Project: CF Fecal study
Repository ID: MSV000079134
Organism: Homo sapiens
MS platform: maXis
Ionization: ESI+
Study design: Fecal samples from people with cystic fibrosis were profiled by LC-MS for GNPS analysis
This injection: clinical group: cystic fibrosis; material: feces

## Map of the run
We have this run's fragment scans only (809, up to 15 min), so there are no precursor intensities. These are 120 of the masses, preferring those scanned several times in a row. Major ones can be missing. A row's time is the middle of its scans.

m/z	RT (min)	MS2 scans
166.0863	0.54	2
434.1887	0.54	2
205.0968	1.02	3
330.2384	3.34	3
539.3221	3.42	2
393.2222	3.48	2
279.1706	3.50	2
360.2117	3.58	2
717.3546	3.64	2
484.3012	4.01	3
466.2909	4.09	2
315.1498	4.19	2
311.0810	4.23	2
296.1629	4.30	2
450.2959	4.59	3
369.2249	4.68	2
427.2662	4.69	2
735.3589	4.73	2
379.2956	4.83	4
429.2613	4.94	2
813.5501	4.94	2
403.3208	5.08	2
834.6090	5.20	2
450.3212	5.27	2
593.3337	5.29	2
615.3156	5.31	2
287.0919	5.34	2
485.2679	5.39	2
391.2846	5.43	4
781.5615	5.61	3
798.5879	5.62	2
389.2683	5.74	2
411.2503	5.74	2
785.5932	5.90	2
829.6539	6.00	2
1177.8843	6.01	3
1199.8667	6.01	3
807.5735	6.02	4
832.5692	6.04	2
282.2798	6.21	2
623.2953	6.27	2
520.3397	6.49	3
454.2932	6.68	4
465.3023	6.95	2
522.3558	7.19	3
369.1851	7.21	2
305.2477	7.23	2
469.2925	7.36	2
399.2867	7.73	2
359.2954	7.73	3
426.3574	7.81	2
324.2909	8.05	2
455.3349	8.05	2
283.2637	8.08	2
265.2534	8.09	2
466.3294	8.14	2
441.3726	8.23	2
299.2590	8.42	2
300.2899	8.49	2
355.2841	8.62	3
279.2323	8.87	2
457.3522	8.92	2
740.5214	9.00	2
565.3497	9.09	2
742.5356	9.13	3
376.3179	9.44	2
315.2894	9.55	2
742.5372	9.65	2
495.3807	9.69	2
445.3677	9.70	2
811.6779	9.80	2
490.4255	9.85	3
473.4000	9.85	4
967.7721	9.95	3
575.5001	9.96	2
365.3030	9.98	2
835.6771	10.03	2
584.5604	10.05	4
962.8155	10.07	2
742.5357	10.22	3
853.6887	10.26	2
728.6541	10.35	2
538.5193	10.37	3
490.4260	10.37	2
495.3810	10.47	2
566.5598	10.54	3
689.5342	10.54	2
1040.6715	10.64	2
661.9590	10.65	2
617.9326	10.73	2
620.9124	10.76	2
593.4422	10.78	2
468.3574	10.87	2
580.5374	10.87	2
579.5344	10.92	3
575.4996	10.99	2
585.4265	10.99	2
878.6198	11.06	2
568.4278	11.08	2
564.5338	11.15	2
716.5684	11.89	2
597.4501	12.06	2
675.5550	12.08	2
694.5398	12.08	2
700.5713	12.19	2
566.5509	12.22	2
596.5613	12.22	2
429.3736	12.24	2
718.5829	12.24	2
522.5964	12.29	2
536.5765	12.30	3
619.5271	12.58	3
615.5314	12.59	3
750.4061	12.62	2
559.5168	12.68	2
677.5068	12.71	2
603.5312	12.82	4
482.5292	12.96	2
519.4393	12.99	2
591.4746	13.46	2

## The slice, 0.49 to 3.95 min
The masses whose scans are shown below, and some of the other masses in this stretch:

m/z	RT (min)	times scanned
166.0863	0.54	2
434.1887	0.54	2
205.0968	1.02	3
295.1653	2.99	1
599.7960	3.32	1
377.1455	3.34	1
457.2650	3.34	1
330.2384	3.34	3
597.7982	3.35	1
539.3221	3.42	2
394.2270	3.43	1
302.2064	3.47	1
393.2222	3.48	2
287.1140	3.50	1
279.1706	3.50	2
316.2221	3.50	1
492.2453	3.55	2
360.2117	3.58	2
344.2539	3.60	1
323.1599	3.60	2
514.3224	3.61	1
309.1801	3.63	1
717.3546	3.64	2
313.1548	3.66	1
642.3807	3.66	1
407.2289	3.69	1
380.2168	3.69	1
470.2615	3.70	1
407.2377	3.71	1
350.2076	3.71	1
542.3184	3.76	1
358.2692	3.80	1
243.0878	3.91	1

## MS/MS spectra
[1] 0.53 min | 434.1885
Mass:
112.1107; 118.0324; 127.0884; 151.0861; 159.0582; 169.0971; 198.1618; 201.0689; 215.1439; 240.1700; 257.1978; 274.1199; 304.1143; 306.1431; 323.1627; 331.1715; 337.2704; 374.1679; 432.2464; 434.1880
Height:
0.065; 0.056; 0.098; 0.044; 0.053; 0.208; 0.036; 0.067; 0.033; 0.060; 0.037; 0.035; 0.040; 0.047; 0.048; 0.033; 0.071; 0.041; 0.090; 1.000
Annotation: Mass differences fit C2H4O2 to 374.1679. By mass alone: 169.0971 C8H13N2O2+.

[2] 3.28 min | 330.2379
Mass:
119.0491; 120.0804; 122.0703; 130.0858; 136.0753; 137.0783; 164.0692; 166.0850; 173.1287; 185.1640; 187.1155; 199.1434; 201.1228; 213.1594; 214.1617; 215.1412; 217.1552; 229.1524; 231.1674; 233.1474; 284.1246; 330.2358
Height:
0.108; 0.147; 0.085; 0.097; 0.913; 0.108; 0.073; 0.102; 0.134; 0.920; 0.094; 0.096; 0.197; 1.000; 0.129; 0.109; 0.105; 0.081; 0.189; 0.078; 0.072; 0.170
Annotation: C16H32N3O4+; most likely C16H31N3O4 as [M+H]+. No structure assigned.
Peak formulas, by exact mass:
- 119.0491: C8H7O+
- 120.0804: C8H10N+
- 122.0703: C6H8N3+
- 130.0858: C6H12NO2+
- 136.0753: C8H10NO+
- 173.1287: C8H17N2O2+
- 185.1640: C10H21N2O+
- 199.1434: C10H19N2O2+
- 201.1228: C9H17N2O3+
- 213.1594: C11H21N2O2+
- 215.1412: C13H17N3+•
- 217.1552: C10H21N2O3+
- 330.2358: C16H32N3O4+ (precursor)

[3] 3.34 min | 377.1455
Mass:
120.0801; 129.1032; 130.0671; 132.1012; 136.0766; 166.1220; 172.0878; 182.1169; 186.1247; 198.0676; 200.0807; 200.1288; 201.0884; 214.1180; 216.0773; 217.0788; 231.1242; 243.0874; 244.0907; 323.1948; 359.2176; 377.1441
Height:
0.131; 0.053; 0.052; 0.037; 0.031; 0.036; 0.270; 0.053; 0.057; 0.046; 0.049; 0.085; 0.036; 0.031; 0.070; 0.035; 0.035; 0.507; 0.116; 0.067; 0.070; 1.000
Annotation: [M+H]+ of C17H20N4O6; best candidate, uncertain: Riboflavin, Cc1cc2nc3c(=O)[nH]c(=O)nc-3n(CC(O)C(O)C(O)CO)c2cc1C.
Peak formulas, by exact mass:
- 120.0801: C8H10N+
- 132.1012: C6H14NO2+
- 166.1220: C10H16NO+
- 172.0878: C12H12O+•
- 182.1169: C10H16NO2+
- 200.0807: C11H10N3O+
- 214.1180: C9H16N3O3+
- 216.0773: C11H10N3O2+
- 231.1242: C12H15N4O+
- 243.0874: C12H11N4O2+
- 377.1441: C17H21N4O6+ (precursor)
Structure candidates for C17H20N4O6 [M+H]+, most likely first:
- Riboflavin, Cc1cc2nc3c(=O)[nH]c(=O)nc-3n(CC(O)C(O)C(O)CO)c2cc1C (0.58)
- Cc1ccc2c(nc3c(=O)[nH]c(=O)nc-3n2CC(O)C(O)C(O)CO)c1C (0.09)
- Cc1cc2nc3c(=O)n(O)c(=O)nc-3n(CC(O)C(O)CCO)c2cc1C (in silico) (0.03)
- not listed (0.30)

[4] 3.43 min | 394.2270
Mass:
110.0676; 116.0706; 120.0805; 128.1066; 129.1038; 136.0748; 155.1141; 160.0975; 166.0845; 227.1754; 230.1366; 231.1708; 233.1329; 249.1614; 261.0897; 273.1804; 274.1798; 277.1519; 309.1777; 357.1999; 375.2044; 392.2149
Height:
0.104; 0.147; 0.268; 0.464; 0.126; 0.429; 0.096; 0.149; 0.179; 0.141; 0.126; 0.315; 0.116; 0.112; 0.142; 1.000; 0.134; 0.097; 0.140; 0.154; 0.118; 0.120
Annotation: By mass alone: 128.1066 C7H14NO+, 120.0805 C8H10N+, 116.0706 C5H10NO2+.

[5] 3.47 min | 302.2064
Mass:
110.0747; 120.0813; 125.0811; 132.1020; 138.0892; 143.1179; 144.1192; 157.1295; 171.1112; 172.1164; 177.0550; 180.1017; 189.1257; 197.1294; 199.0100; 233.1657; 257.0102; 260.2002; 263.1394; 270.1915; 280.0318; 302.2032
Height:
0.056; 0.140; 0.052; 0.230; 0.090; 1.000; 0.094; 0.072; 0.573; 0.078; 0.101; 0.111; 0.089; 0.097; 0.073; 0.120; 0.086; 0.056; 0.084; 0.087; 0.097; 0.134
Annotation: C14H28N3O4+; most likely C14H27N3O4 as [M+H]+. No structure assigned. This scan alone may not settle the call.
Peak formulas, by exact mass:
- 120.0813: C8H10N+
- 132.1020: C6H14NO2+
- 143.1179: C7H15N2O+
Structure candidates for C14H27N3O4 [M+H]+, most likely first:
- Gly-Leu-Leu, CC(C)CC(NC(=O)C(CC(C)C)NC(=O)CN)C(=O)O (0.05)
- Gly-Leu-Ile, CCC(C)C(NC(=O)C(CC(C)C)NC(=O)CN)C(=O)O (0.04)
- CC(C)CC(N)C(=O)NCC(=O)NC(CC(C)C)C(=O)O (0.04)
- not listed (0.87)

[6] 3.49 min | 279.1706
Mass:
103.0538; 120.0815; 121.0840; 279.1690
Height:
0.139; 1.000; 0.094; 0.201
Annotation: [M+H]+ of C15H22N2O3; a weak lead is 2-[[(2S)-2-amino-3-phenylpropanoyl]amino]hexanoic acid, CCCCC(NC(=O)C(N)Cc1ccccc1)C(=O)O or something close to it. Class: Carboxylic acids and derivatives.
Peak formulas, by exact mass:
- 103.0538: C8H7+
- 120.0815: C8H10N+
- 279.1690: C15H23N2O3+ (precursor)

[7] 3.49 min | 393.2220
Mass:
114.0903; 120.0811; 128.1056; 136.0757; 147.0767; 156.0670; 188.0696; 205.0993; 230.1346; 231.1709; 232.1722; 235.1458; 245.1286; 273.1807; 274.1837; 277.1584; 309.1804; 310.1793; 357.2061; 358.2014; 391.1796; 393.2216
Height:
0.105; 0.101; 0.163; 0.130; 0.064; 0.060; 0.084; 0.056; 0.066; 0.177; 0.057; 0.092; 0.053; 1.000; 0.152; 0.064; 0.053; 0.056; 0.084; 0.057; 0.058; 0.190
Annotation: By mass alone: 147.0767 C5H11N2O3+, 136.0757 C8H10NO+, 120.0811 C8H10N+.

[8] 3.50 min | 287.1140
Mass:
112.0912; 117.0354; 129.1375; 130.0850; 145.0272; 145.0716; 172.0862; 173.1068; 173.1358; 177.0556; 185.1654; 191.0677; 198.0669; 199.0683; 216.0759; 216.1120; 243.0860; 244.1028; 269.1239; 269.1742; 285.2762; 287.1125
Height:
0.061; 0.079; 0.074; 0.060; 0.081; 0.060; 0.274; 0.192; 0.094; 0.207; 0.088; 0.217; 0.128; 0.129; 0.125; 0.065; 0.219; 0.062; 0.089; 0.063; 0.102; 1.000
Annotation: C14H15N4O3+; most likely C14H14N4O3 as [M+H]+. No structure assigned.

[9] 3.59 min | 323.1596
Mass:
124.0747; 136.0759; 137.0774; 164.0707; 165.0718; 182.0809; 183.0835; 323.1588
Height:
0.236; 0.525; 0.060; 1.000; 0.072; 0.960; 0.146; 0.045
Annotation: Ion formula probably C16H23N2O5+.
Peak formulas, by exact mass:
- 124.0747: C7H10NO+
- 136.0759: C8H10NO+
- 164.0707: C9H10NO2+
- 182.0809: C9H12NO3+
- 323.1588: C16H23N2O5+ (precursor)

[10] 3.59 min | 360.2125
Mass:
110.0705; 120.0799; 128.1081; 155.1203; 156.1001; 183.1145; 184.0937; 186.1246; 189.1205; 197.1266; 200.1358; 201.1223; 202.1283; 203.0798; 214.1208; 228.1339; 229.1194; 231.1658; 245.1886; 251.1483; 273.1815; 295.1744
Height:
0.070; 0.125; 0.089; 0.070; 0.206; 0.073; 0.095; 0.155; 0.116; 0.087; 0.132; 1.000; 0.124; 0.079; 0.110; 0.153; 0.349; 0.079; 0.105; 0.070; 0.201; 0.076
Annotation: Ion formula probably C16H30N3O6+. This scan alone may not settle the call.
Peak formulas, by exact mass:
- 110.0705: C5H8N3+
- 120.0799: C8H10N+
- 201.1223: C9H17N2O3+
- 228.1339: C10H18N3O3+
- 245.1886: C15H23N3+•
- 251.1483: C11H23O6+
- 273.1815: C13H25N2O4+ (loss of C3H5NO2)
Structure candidates for C16H29N3O6 [M+H]+, most likely first:
- Asp-Ile-Leu, CCC(C)C(NC(=O)C(N)CC(=O)O)C(=O)NC(CC(C)C)C(=O)O (0.12)
- Asp-Ile-Ile, CCC(C)C(NC(=O)C(NC(=O)C(N)CC(=O)O)C(C)CC)C(=O)O (0.10)
- Asp-Leu-Leu, CC(C)CC(NC(=O)C(CC(C)C)NC(=O)C(N)CC(=O)O)C(=O)O (0.07)
- Leu-Asp-Leu, CC(C)CC(N)C(=O)NC(CC(=O)O)C(=O)NC(CC(C)C)C(=O)O (0.06)
- Asp-Leu-Ile, CCC(C)C(NC(=O)C(CC(C)C)NC(=O)C(N)CC(=O)O)C(=O)O (0.05)
- not listed (0.60)

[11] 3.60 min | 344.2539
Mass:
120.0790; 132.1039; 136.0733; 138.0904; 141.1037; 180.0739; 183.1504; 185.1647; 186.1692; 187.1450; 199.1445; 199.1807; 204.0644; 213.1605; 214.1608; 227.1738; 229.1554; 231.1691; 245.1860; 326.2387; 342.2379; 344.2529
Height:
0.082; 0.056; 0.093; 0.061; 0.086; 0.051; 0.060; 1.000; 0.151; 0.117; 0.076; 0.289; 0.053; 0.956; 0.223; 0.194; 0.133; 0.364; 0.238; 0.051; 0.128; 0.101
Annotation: [M+H]+ of C17H33N3O4; a weak lead is Ile-Val-Leu, CCC(C)C(N)C(=O)NC(C(=O)NC(CC(C)C)C(=O)O)C(C)C or something close to it. Class: Polypeptides.
Peak formulas, by exact mass:
- 138.0904: C8H12NO+
- 185.1647: C10H21N2O+
- 199.1445: C10H19N2O2+
- 199.1807: C11H23N2O+
- 213.1605: C11H21N2O2+
- 229.1554: C11H21N2O3+
- 245.1860: C12H25N2O3+ (loss of C5H9NO)
- 344.2529: C17H34N3O4+ (precursor)

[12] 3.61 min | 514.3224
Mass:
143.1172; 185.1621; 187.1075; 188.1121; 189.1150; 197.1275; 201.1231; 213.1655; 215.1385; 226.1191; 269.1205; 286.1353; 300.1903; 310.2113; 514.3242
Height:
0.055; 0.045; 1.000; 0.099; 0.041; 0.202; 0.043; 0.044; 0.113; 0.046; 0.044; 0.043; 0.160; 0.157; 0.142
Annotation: C24H44N5O7+; most likely C24H43N5O7 as [M+H]+. No structure assigned.
Peak formulas, by exact mass:
- 143.1172: C7H15N2O+
- 187.1075: C8H15N2O3+
- 197.1275: C10H17N2O2+
- 201.1231: C9H17N2O3+
- 215.1385: C10H19N2O3+
- 226.1191: C10H16N3O3+
- 286.1353: C7H20N5O7+
- 300.1903: C14H26N3O4+
- 310.2113: C16H28N3O3+
- 514.3242: C24H44N5O7+ (precursor)

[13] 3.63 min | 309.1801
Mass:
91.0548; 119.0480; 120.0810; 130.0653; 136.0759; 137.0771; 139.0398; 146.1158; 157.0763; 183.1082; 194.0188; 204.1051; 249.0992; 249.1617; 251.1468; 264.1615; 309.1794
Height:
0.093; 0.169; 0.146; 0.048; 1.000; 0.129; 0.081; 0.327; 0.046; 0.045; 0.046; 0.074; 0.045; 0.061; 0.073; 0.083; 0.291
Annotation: C16H25N2O4+; most likely C16H24N2O4 as [M+H]+. No structure assigned. Class: Carboxylic acids and derivatives. This scan alone may not settle the call.
Peak formulas, by exact mass:
- 91.0548: C7H7+
- 120.0810: C8H10N+
- 130.0653: C9H8N+
- 136.0759: C8H10NO+
- 139.0398: C7H7O3+
- 157.0763: C10H9N2+
- 309.1794: C16H25N2O4+ (precursor)

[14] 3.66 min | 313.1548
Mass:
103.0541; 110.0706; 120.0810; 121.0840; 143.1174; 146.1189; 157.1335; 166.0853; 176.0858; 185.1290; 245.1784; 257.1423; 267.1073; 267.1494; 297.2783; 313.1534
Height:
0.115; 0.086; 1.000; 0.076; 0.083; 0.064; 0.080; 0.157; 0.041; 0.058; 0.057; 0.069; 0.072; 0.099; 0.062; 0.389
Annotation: Likely Phe-Phe, NC(Cc1ccccc1)C(=O)NC(Cc1ccccc1)C(=O)O or a close isomer (C18H20N2O3, [M+H]+). This scan alone may not settle the call.
Peak formulas, by exact mass:
- 103.0541: C8H7+
- 120.0810: C8H10N+
- 143.1174: C7H15N2O+
- 166.0853: C9H12NO2+
- 267.1494: C17H19N2O+ (loss of CH2O2)
- 313.1534: C18H21N2O3+ (precursor)

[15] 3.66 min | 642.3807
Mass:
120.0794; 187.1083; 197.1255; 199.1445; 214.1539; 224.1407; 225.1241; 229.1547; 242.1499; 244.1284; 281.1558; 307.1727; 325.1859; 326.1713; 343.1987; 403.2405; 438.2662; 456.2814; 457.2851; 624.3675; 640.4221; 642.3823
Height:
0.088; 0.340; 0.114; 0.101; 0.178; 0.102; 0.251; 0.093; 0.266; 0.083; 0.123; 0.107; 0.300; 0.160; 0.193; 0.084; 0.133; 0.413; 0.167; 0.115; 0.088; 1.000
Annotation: C29H52N7O9+; most likely C29H51N7O9 as [M+H]+. No structure assigned.
Peak formulas, by exact mass:
- 187.1083: C8H15N2O3+
- 199.1445: C10H19N2O2+
- 214.1539: C10H20N3O2+
- 224.1407: C13H20O3+•
- 225.1241: C11H17N2O3+
- 229.1547: C11H21N2O3+
- 242.1499: C11H20N3O3+
- 244.1284: C10H18N3O4+
- 281.1558: C8H21N6O5+
- 307.1727: C10H23N6O5+
- 403.2405: C14H35N4O9+
- 438.2662: C16H36N7O7+
- 456.2814: C21H38N5O6+
- 642.3823: C29H52N7O9+ (precursor)

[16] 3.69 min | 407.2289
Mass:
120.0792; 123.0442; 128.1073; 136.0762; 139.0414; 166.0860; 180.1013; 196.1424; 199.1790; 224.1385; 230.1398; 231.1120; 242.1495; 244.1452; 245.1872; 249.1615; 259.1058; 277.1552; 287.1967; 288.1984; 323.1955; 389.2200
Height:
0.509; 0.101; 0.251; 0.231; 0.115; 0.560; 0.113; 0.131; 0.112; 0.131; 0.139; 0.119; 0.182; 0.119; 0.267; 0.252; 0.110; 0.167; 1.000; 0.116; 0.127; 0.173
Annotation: Ion formula probably C20H31N4O5+.
Peak formulas, by exact mass:
- 123.0442: C7H7O2+
- 128.1073: C7H14NO+
- 136.0762: C8H10NO+
- 166.0860: C9H12NO2+
- 180.1013: C10H14NO2+
- 224.1385: C11H18N3O2+
- 231.1120: C13H15N2O2+
- 242.1495: C11H20N3O3+
- 277.1552: C15H21N2O3+
- 287.1967: C14H27N2O4+
- 323.1955: C17H27N2O4+ (loss of C3H4N2O)

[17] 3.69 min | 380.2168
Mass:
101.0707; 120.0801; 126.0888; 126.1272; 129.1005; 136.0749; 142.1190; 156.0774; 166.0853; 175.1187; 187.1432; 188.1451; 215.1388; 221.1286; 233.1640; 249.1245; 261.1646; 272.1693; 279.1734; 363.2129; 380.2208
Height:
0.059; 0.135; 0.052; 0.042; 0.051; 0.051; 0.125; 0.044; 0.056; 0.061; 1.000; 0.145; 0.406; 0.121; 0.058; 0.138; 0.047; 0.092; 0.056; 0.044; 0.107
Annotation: [M+H]+ of C19H29N3O5; a weak lead is Thr-Leu-Phe, CC(C)CC(NC(=O)C(N)C(C)O)C(=O)NC(Cc1ccccc1)C(=O)O or something close to it. Class: Polypeptides.
Peak formulas, by exact mass:
- 101.0707: C4H9N2O+
- 120.0801: C8H10N+
- 126.1272: C8H16N+
- 136.0749: C8H10NO+
- 156.0774: C6H10N3O2+
- 166.0853: C9H12NO2+
- 187.1432: C9H19N2O2+
- 215.1388: C10H19N2O3+
- 221.1286: C12H17N2O2+
- 233.1640: C14H21N2O+
- 380.2208: C19H30N3O5+ (precursor)
Structure candidates for C19H29N3O5 [M+H]+, most likely first:
- Thr-Leu-Phe, CC(C)CC(NC(=O)C(N)C(C)O)C(=O)NC(Cc1ccccc1)C(=O)O (0.17)
- Thr-Ile-Phe, CCC(C)C(NC(=O)C(N)C(C)O)C(=O)NC(Cc1ccccc1)C(=O)O (0.08)
- not listed (0.75)

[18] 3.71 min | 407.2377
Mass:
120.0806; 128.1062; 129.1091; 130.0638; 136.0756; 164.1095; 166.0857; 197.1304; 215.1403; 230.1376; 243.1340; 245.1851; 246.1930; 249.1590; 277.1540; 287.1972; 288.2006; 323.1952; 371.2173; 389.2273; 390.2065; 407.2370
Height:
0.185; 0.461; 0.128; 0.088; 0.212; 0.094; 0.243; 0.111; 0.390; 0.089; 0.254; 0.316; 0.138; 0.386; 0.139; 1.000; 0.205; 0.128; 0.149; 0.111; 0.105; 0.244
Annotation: Mass differences fit H2O to 389.2273, C6H10O5 to 245.1851. By mass alone: 136.0756 C8H10NO+, 120.0806 C8H10N+.

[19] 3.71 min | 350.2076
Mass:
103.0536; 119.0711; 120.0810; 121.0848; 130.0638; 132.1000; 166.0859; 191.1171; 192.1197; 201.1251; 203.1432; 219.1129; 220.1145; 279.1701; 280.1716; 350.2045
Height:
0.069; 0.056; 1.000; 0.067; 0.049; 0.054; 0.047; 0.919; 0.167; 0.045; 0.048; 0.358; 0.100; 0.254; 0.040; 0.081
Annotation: [M+H]+ of C18H27N3O4; a weak lead is Ala-Phe-Leu, CC(C)CC(NC(=O)C(Cc1ccccc1)NC(=O)C(C)N)C(=O)O or something close to it.
Peak formulas, by exact mass:
- 103.0536: C8H7+
- 119.0711: C5H11O3+
- 120.0810: C8H10N+
- 166.0859: C9H12NO2+
- 191.1171: C11H15N2O+
- 203.1432: C14H19O+
- 219.1129: C12H15N2O2+
- 279.1701: C15H23N2O3+ (loss of C3H5NO)
- 350.2045: C18H28N3O4+ (precursor)
Structure candidates for C18H27N3O4 [M+H]+, most likely first:
- Ala-Phe-Leu, CC(C)CC(NC(=O)C(Cc1ccccc1)NC(=O)C(C)N)C(=O)O (0.10)
- Ala-Phe-Ile, CCC(C)C(NC(=O)C(Cc1ccccc1)NC(=O)C(C)N)C(=O)O (0.06)
- not listed (0.84)

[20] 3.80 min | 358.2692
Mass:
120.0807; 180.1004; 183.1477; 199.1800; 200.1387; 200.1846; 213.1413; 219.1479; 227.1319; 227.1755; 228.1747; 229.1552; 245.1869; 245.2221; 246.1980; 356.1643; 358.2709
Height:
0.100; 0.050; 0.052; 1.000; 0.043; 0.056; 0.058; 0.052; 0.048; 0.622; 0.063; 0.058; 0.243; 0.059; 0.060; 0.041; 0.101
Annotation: C18H36N3O4+; most likely C18H35N3O4 as [M+H]+. No structure assigned.
Peak formulas, by exact mass:
- 120.0807: C8H10N+
- 199.1800: C11H23N2O+
- 200.1387: C9H18N3O2+
- 227.1755: C12H23N2O2+
- 228.1747: C16H22N+
- 229.1552: C11H21N2O3+
- 245.2221: C13H29N2O2+
- 358.2709: C18H36N3O4+ (precursor)
Structure candidates for C18H35N3O4 [M+H]+, most likely first:
- Leu-leu-leu, CC(C)CC(N)C(=O)NC(CC(C)C)C(=O)NC(CC(C)C)C(=O)O (0.17)
- Ile-Ile-Ile, CCC(C)C(N)C(=O)NC(C(=O)NC(C(=O)O)C(C)CC)C(C)CC (0.03)
- not listed (0.80)

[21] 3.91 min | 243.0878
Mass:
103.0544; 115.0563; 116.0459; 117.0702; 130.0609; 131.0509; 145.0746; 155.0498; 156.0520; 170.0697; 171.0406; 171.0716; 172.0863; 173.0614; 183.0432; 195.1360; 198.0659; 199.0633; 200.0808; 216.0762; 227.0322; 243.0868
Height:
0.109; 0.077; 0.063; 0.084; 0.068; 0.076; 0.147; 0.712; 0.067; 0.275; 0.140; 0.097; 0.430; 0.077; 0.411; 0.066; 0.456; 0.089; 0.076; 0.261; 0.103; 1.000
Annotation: [M+H]+ of C12H10N4O2; best candidate, uncertain: lumichrome, Cc1cc2nc3[nH]c(=O)[nH]c(=O)c3nc2cc1C. Class: Pteridines and derivatives.
Peak formulas, by exact mass:
- 103.0544: C8H7+
- 116.0459: C3H6N3O2+
- 117.0702: C9H9+
- 172.0863: C10H10N3+ (loss of C2HNO2)
- 198.0659: C11H8N3O+ (loss of CH3NO)
- 200.0808: C11H10N3O+ (loss of HNCO)
- 216.0762: C11H10N3O2+ (loss of HCN)
- 243.0868: C12H11N4O2+ (precursor)
Structure candidates for C12H10N4O2 [M+H]+, most likely first:
- lumichrome, Cc1cc2nc3[nH]c(=O)[nH]c(=O)c3nc2cc1C (0.58)
- not listed (0.42)

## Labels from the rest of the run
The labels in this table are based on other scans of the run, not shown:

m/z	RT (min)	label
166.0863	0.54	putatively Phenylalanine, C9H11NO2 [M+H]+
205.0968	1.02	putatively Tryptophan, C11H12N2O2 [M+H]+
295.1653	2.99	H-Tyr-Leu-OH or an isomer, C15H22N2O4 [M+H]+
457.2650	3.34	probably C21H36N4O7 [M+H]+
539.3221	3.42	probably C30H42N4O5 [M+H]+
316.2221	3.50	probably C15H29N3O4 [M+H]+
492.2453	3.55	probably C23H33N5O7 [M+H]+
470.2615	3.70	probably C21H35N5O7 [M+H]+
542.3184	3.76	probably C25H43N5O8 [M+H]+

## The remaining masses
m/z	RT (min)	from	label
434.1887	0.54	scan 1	no label
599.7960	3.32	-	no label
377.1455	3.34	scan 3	tentatively Riboflavin, C17H20N4O6 [M+H]+
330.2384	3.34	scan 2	probably C16H31N3O4 [M+H]+
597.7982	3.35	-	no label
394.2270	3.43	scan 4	no label
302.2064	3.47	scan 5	probably C14H27N3O4 [M+H]+
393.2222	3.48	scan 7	no label
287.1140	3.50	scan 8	probably C14H14N4O3 [M+H]+
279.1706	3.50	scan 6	tentatively 2-[[(2S)-2-amino-3-phenylpropanoyl]amino]hexanoic acid or an isomer, C15H22N2O3 [M+H]+
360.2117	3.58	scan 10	tentatively C16H30N3O6+
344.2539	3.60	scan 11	tentatively Ile-Val-Leu or an isomer, C17H33N3O4 [M+H]+
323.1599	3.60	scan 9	tentatively C16H23N2O5+
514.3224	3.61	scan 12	probably C24H43N5O7 [M+H]+
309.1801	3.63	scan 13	probably C16H24N2O4 [M+H]+
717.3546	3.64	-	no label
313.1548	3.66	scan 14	likely Phe-Phe or an isomer, C18H20N2O3 [M+H]+
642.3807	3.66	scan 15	probably C29H51N7O9 [M+H]+
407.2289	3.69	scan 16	tentatively C20H31N4O5+
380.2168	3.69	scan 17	tentatively Thr-Leu-Phe or an isomer, C19H29N3O5 [M+H]+
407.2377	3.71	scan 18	no label
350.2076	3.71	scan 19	tentatively Ala-Phe-Leu or an isomer, C18H27N3O4 [M+H]+
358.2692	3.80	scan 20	probably C18H35N3O4 [M+H]+
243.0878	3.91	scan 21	tentatively lumichrome, C12H10N4O2 [M+H]+